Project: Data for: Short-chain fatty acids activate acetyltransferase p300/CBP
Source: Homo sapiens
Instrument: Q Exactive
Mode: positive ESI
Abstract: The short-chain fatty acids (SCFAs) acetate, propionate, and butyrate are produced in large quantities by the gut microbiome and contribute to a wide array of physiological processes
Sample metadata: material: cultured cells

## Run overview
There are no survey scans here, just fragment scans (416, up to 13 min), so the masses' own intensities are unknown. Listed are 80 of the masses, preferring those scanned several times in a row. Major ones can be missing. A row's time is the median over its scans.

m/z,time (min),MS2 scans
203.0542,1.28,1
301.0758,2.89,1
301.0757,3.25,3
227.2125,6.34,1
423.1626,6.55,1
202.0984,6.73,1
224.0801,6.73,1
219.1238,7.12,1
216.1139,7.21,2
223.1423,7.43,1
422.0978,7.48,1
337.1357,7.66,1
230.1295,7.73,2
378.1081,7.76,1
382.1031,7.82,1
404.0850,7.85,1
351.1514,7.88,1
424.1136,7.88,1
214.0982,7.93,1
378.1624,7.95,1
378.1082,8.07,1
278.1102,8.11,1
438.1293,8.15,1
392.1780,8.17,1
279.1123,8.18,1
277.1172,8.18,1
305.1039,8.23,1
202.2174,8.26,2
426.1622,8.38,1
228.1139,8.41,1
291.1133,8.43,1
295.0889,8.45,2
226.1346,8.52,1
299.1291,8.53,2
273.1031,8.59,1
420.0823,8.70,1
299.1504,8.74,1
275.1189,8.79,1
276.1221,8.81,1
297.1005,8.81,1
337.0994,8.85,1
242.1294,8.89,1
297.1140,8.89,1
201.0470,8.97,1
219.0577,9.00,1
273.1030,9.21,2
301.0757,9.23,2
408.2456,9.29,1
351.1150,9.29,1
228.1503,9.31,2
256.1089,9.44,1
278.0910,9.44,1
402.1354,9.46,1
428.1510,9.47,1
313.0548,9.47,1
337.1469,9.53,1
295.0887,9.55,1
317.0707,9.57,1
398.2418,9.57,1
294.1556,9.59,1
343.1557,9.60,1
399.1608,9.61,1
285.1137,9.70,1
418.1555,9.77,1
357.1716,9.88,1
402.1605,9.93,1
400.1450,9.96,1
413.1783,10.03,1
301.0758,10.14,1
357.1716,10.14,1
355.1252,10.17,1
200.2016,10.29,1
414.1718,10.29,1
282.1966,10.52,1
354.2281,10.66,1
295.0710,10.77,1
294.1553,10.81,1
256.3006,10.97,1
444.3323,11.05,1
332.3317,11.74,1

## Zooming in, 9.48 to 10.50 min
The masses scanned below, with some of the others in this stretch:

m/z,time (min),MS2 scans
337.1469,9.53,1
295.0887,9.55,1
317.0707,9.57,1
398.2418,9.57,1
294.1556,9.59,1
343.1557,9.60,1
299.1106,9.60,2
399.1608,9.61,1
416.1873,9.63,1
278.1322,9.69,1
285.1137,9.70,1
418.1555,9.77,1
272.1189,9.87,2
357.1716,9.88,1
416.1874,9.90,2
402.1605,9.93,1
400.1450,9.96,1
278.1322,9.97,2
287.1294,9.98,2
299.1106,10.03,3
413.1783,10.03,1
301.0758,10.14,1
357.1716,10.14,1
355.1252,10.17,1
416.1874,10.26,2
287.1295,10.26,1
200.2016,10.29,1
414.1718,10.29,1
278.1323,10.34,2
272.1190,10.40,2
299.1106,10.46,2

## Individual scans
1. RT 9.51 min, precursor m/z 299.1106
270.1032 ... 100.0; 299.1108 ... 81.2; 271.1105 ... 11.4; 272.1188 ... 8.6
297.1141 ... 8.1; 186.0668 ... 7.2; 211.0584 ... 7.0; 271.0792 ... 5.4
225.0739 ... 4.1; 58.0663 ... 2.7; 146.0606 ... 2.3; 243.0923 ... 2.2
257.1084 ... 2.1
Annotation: Ion formula C12H20NaO7+; adduct and structure open. Some main peaks are unassigned, so the spectrum may be mixed.

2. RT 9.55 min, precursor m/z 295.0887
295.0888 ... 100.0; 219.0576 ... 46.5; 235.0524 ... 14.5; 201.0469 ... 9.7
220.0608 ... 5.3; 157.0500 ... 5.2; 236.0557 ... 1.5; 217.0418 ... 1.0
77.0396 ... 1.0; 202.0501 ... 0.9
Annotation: Likely O=P(Oc1ccccc1)(c1ccccc1)c1ccccc1 (C18H15O2P, [M+H]+). Confidence 0.74. Class: Benzene and substituted derivatives.
Chance of each structure for C18H15O2P [M+H]+: O=P(Oc1ccccc1)(c1ccccc1)c1ccccc1: 0.74; not listed: 0.26
Peak formulas, by exact mass: 219.0576 C12H12O2P+; 295.0888 precursor

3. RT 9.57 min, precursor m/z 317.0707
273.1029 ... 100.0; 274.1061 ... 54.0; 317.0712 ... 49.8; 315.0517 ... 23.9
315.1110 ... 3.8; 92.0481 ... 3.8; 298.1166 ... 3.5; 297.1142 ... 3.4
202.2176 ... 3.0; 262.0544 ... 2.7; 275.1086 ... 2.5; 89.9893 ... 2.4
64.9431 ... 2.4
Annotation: Comes out with scan 2, and together they fit one molecule, C18H15O2P, as [M+H]+ there and [M+Na]+ here. The ion is then C18H15NaO2P+.

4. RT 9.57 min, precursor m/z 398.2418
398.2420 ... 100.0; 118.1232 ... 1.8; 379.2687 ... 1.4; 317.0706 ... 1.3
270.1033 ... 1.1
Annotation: Best ion formula, uncertain: C21H33N3NaO3+. Another ion of the same compound would help confirm this.

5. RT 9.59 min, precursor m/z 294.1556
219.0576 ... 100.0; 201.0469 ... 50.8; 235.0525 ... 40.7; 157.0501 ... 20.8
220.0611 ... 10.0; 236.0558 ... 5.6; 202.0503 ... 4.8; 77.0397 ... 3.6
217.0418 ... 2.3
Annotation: Ion formula C12H24NO7+; adduct and structure open. Some main peaks are unassigned, so the spectrum may be mixed.

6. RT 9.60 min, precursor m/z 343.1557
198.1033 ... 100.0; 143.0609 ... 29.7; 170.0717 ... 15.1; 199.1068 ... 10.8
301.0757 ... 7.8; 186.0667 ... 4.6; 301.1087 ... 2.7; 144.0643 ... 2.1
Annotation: By mass alone: 170.0717 C10H8N3+, 143.0609 C9H7N2+. Formula candidates: C13H23N6O3S+ 0.35. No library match.

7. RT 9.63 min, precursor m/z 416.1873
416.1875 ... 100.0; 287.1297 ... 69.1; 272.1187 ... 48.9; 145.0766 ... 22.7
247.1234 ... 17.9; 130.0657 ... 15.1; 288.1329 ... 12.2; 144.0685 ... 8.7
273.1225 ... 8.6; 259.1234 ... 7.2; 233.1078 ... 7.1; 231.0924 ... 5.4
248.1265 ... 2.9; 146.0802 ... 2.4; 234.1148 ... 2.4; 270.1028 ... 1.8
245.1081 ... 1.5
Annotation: By mass alone: 145.0766 C9H9N2+, 130.0657 C9H8N+. Often a marker: 130.0657 (indole methylene); isomers are possible. No confident formula. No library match.

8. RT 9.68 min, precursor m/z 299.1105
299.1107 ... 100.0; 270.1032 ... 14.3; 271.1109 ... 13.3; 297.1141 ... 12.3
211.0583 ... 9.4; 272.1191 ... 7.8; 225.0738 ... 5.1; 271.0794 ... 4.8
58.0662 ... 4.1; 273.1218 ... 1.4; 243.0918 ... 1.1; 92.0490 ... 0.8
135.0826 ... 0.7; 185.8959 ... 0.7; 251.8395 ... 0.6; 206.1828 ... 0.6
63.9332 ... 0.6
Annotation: Ion formula C12H20NaO7+; adduct and structure open.

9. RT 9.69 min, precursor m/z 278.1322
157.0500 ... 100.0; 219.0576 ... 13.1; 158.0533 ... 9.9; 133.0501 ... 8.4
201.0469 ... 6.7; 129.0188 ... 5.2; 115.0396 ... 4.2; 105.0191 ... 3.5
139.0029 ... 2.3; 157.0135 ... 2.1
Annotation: Likely Triethyl citrate, CCOC(=O)CC(O)(CC(=O)OCC)C(=O)OCC (C12H20O7, [M+H]+). The selected precursor is its M+1 isotope peak. Confidence 0.83.

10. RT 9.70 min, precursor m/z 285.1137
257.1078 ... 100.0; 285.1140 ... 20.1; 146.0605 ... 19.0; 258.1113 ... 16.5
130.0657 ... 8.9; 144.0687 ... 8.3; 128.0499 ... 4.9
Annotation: Best ion formula, uncertain: C18H13N4+.

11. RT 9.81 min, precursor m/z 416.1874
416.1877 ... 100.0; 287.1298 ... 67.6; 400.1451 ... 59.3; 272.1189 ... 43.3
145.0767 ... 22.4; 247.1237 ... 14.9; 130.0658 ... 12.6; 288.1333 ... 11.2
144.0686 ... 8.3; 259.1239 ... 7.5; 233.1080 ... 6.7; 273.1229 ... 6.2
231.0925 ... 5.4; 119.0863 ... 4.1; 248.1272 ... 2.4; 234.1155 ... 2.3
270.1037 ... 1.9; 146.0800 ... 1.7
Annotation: By mass alone: 145.0767 C9H9N2+, 130.0658 C9H8N+, 119.0863 C9H11+. Often a marker: 130.0658 (indole methylene); isomers are possible. No confident formula. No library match.

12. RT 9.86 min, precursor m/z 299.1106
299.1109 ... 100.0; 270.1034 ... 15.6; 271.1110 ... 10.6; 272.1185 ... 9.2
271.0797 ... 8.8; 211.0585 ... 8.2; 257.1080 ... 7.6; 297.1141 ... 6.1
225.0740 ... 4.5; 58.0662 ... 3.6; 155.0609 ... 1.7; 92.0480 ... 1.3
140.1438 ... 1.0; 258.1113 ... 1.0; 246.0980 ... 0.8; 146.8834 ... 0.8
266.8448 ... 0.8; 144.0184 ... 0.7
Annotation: Ion formula C12H20NaO7+; adduct and structure open.

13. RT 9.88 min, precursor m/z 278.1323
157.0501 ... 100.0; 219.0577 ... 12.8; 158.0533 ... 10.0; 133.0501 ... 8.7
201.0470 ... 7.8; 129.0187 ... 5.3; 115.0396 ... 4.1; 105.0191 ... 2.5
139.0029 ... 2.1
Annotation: Likely Triethyl citrate, CCOC(=O)CC(O)(CC(=O)OCC)C(=O)OCC (C12H20O7, [M+H]+). The selected precursor is its M+1 isotope peak. Confidence 0.82.

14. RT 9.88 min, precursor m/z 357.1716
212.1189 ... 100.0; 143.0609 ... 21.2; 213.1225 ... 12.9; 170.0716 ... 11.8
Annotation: By mass alone: 170.0716 C10H8N3+, 143.0609 C9H7N2+. Formula candidates: C14H25N6O3S+ 0.22. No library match.

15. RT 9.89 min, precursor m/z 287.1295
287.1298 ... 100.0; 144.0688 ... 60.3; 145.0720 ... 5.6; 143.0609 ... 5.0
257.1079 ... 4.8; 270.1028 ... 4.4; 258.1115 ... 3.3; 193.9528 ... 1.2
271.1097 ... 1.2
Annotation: Best ion formula, uncertain: C18H15N4+. Confidence 0.64.
Peak formulas, by exact mass: 143.0609 C9H7N2+; 144.0688 C9H8N2+•; 287.1298 precursor

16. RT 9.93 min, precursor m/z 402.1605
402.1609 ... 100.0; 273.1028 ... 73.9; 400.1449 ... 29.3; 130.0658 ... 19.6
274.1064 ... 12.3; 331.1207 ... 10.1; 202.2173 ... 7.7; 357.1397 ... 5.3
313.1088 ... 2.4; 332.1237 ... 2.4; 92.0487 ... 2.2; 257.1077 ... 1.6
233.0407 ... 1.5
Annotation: By mass alone: 130.0658 C9H8N+. Often a marker: 130.0658 (indole methylene); isomers are possible. Formula candidates: C18H30NO5P2+ 0.40. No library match.

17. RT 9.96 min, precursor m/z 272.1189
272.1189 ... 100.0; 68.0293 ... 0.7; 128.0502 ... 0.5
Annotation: Ion formula C18H14N3+; adduct and structure open. A better scan would help confirm this.

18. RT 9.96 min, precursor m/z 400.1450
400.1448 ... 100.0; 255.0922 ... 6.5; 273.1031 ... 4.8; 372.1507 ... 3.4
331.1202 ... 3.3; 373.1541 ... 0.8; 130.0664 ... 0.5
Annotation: Neutral losses: CO to 372.1507. No confident formula. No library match.

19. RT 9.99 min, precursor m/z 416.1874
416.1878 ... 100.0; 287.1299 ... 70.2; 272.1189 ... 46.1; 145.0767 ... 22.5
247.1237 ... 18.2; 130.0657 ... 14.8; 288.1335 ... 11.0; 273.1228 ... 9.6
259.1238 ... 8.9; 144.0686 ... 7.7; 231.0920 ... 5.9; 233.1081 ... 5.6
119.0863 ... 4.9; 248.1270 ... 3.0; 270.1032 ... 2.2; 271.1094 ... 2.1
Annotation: By mass alone: 145.0767 C9H9N2+, 130.0657 C9H8N+, 119.0863 C9H11+. Often a marker: 130.0657 (indole methylene); isomers are possible. No confident formula. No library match.

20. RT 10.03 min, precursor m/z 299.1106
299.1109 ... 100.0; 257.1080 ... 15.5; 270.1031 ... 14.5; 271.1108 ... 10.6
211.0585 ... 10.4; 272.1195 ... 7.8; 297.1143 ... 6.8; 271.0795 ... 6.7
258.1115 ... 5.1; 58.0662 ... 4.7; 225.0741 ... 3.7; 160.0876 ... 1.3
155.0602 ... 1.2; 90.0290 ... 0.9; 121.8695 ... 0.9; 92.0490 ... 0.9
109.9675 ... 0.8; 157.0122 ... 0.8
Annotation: Ion formula C12H20NaO7+; adduct and structure open.

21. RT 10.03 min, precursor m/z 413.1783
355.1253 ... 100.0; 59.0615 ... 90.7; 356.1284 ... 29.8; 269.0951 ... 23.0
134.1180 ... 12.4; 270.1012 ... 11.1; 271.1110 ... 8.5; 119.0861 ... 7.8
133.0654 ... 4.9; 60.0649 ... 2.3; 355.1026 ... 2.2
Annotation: By mass alone: 134.1180 C6H16NO2+, 119.0861 C9H11+. No confident formula. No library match.

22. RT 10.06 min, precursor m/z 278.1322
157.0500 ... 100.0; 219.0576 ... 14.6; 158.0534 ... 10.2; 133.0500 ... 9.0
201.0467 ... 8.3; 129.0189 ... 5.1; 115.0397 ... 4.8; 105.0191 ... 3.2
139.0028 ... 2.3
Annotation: Likely Triethyl citrate, CCOC(=O)CC(O)(CC(=O)OCC)C(=O)OCC (C12H20O7, [M+H]+). Confidence 0.86. Class: Carboxylic acids and derivatives. The selected precursor is its M+1 isotope peak.

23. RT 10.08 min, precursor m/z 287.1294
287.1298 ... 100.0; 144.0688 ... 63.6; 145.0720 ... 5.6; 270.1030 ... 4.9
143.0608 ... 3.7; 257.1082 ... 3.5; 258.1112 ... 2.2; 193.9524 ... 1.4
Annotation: Best ion formula, uncertain: C18H15N4+. Confidence 0.64.
Peak formulas, by exact mass: 143.0608 C9H7N2+; 144.0688 C9H8N2+•; 270.1030 C18H12N3+; 287.1298 precursor

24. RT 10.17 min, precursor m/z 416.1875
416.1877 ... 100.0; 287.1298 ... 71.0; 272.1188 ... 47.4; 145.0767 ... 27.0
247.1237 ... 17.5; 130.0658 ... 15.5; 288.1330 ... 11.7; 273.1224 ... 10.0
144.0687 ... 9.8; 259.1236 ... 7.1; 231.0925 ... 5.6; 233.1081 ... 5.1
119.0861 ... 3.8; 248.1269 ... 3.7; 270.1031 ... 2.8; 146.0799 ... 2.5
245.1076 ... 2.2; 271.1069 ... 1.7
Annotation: By mass alone: 145.0767 C9H9N2+, 130.0658 C9H8N+, 119.0861 C9H11+. Often a marker: 130.0658 (indole methylene); isomers are possible. No confident formula. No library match.

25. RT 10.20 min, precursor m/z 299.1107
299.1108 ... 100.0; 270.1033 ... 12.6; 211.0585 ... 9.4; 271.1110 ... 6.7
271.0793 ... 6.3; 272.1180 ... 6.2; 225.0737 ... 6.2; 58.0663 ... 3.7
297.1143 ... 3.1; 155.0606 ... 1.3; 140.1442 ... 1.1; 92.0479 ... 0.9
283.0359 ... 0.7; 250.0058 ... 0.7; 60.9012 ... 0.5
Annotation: Ion formula C12H20NaO7+; adduct and structure open.

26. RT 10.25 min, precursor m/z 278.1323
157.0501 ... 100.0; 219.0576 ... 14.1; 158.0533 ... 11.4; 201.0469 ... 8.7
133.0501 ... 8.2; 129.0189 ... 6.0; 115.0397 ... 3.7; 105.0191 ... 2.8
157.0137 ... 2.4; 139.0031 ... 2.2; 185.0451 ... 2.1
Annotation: Likely Triethyl citrate, CCOC(=O)CC(O)(CC(=O)OCC)C(=O)OCC (C12H20O7, [M+H]+). Confidence 0.84. Class: Carboxylic acids and derivatives. The selected precursor is its M+1 isotope peak.

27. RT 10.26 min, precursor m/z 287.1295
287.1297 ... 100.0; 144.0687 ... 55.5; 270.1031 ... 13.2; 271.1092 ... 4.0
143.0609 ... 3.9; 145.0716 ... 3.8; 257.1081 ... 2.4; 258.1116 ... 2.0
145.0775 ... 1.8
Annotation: Best ion formula, uncertain: C18H15N4+. Confidence 0.64.
Peak formulas, by exact mass: 143.0609 C9H7N2+; 144.0687 C9H8N2+•; 270.1031 C18H12N3+; 287.1297 precursor

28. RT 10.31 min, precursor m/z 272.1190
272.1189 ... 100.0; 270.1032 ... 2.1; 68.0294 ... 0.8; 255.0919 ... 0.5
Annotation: Ion formula C18H14N3+; adduct and structure open.

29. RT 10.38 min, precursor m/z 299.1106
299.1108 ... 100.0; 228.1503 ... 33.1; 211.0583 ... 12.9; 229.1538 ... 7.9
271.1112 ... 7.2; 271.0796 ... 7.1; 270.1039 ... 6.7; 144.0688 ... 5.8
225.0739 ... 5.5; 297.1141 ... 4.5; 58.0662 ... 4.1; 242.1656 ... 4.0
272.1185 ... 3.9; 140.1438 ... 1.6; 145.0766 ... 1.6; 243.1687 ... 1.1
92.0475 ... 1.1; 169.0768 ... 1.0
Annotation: Ion formula C12H20NaO7+; adduct and structure open.

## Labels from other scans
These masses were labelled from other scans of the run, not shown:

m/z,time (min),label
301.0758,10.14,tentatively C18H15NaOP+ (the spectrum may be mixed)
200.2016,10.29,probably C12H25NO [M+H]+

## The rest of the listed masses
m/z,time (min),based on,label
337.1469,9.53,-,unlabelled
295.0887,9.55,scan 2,"likely O=P(Oc1ccccc1)(c1ccccc1)c1ccccc1, C18H15O2P [M+H]+, usually a lab contaminant"
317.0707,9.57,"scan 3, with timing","probably [M+Na]+ of the molecule that gives 295.0887 (likely O=P(Oc1ccccc1)(c1ccccc1)c1ccccc1), usually a lab contaminant"
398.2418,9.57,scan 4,tentatively C21H33N3NaO3+
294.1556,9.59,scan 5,probably C12H24NO7+ (the spectrum may be mixed)
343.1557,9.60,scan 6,unlabelled
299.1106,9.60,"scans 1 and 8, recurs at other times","probably C12H20NaO7+ (the spectrum may be mixed) (perhaps background, or a peak's tail)"
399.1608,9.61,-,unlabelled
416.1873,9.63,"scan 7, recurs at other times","unlabelled (perhaps background, or a peak's tail)"
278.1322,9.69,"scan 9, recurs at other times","perhaps an isotope peak of C12H21O7+ (perhaps background, or a peak's tail)"
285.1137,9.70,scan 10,tentatively C18H13N4+
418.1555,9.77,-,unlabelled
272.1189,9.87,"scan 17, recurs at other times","probably C18H14N3+ (perhaps background, or a peak's tail)"
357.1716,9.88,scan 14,unlabelled
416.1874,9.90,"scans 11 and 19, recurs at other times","unlabelled (perhaps background, or a peak's tail)"
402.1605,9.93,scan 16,unlabelled
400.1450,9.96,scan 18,unlabelled
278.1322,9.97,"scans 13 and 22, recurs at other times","perhaps an isotope peak of C12H21O7+ (perhaps background, or a peak's tail)"
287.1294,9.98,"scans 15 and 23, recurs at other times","tentatively C18H15N4+ (perhaps background, or a peak's tail)"
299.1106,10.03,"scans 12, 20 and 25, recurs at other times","probably C12H20NaO7+ (perhaps background, or a peak's tail)"
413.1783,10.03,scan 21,unlabelled
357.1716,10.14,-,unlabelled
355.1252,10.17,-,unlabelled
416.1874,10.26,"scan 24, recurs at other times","unlabelled (perhaps background, or a peak's tail)"
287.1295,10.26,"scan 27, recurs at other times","tentatively C18H15N4+ (perhaps background, or a peak's tail)"
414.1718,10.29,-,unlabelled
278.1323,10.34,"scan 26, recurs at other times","perhaps an isotope peak of C12H21O7+ (perhaps background, or a peak's tail)"
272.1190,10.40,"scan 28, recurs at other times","probably C18H14N3+ (perhaps background, or a peak's tail)"
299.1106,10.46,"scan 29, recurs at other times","probably C12H20NaO7+ (perhaps background, or a peak's tail)"

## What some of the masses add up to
- At 9.55 min, 2 masses probably come from one molecule, likely O=P(Oc1ccccc1)(c1ccccc1)c1ccccc1 (C18H15O2P), usually a lab contaminant: 295.0887 [M+H]+ and 317.0707 [M+Na]+.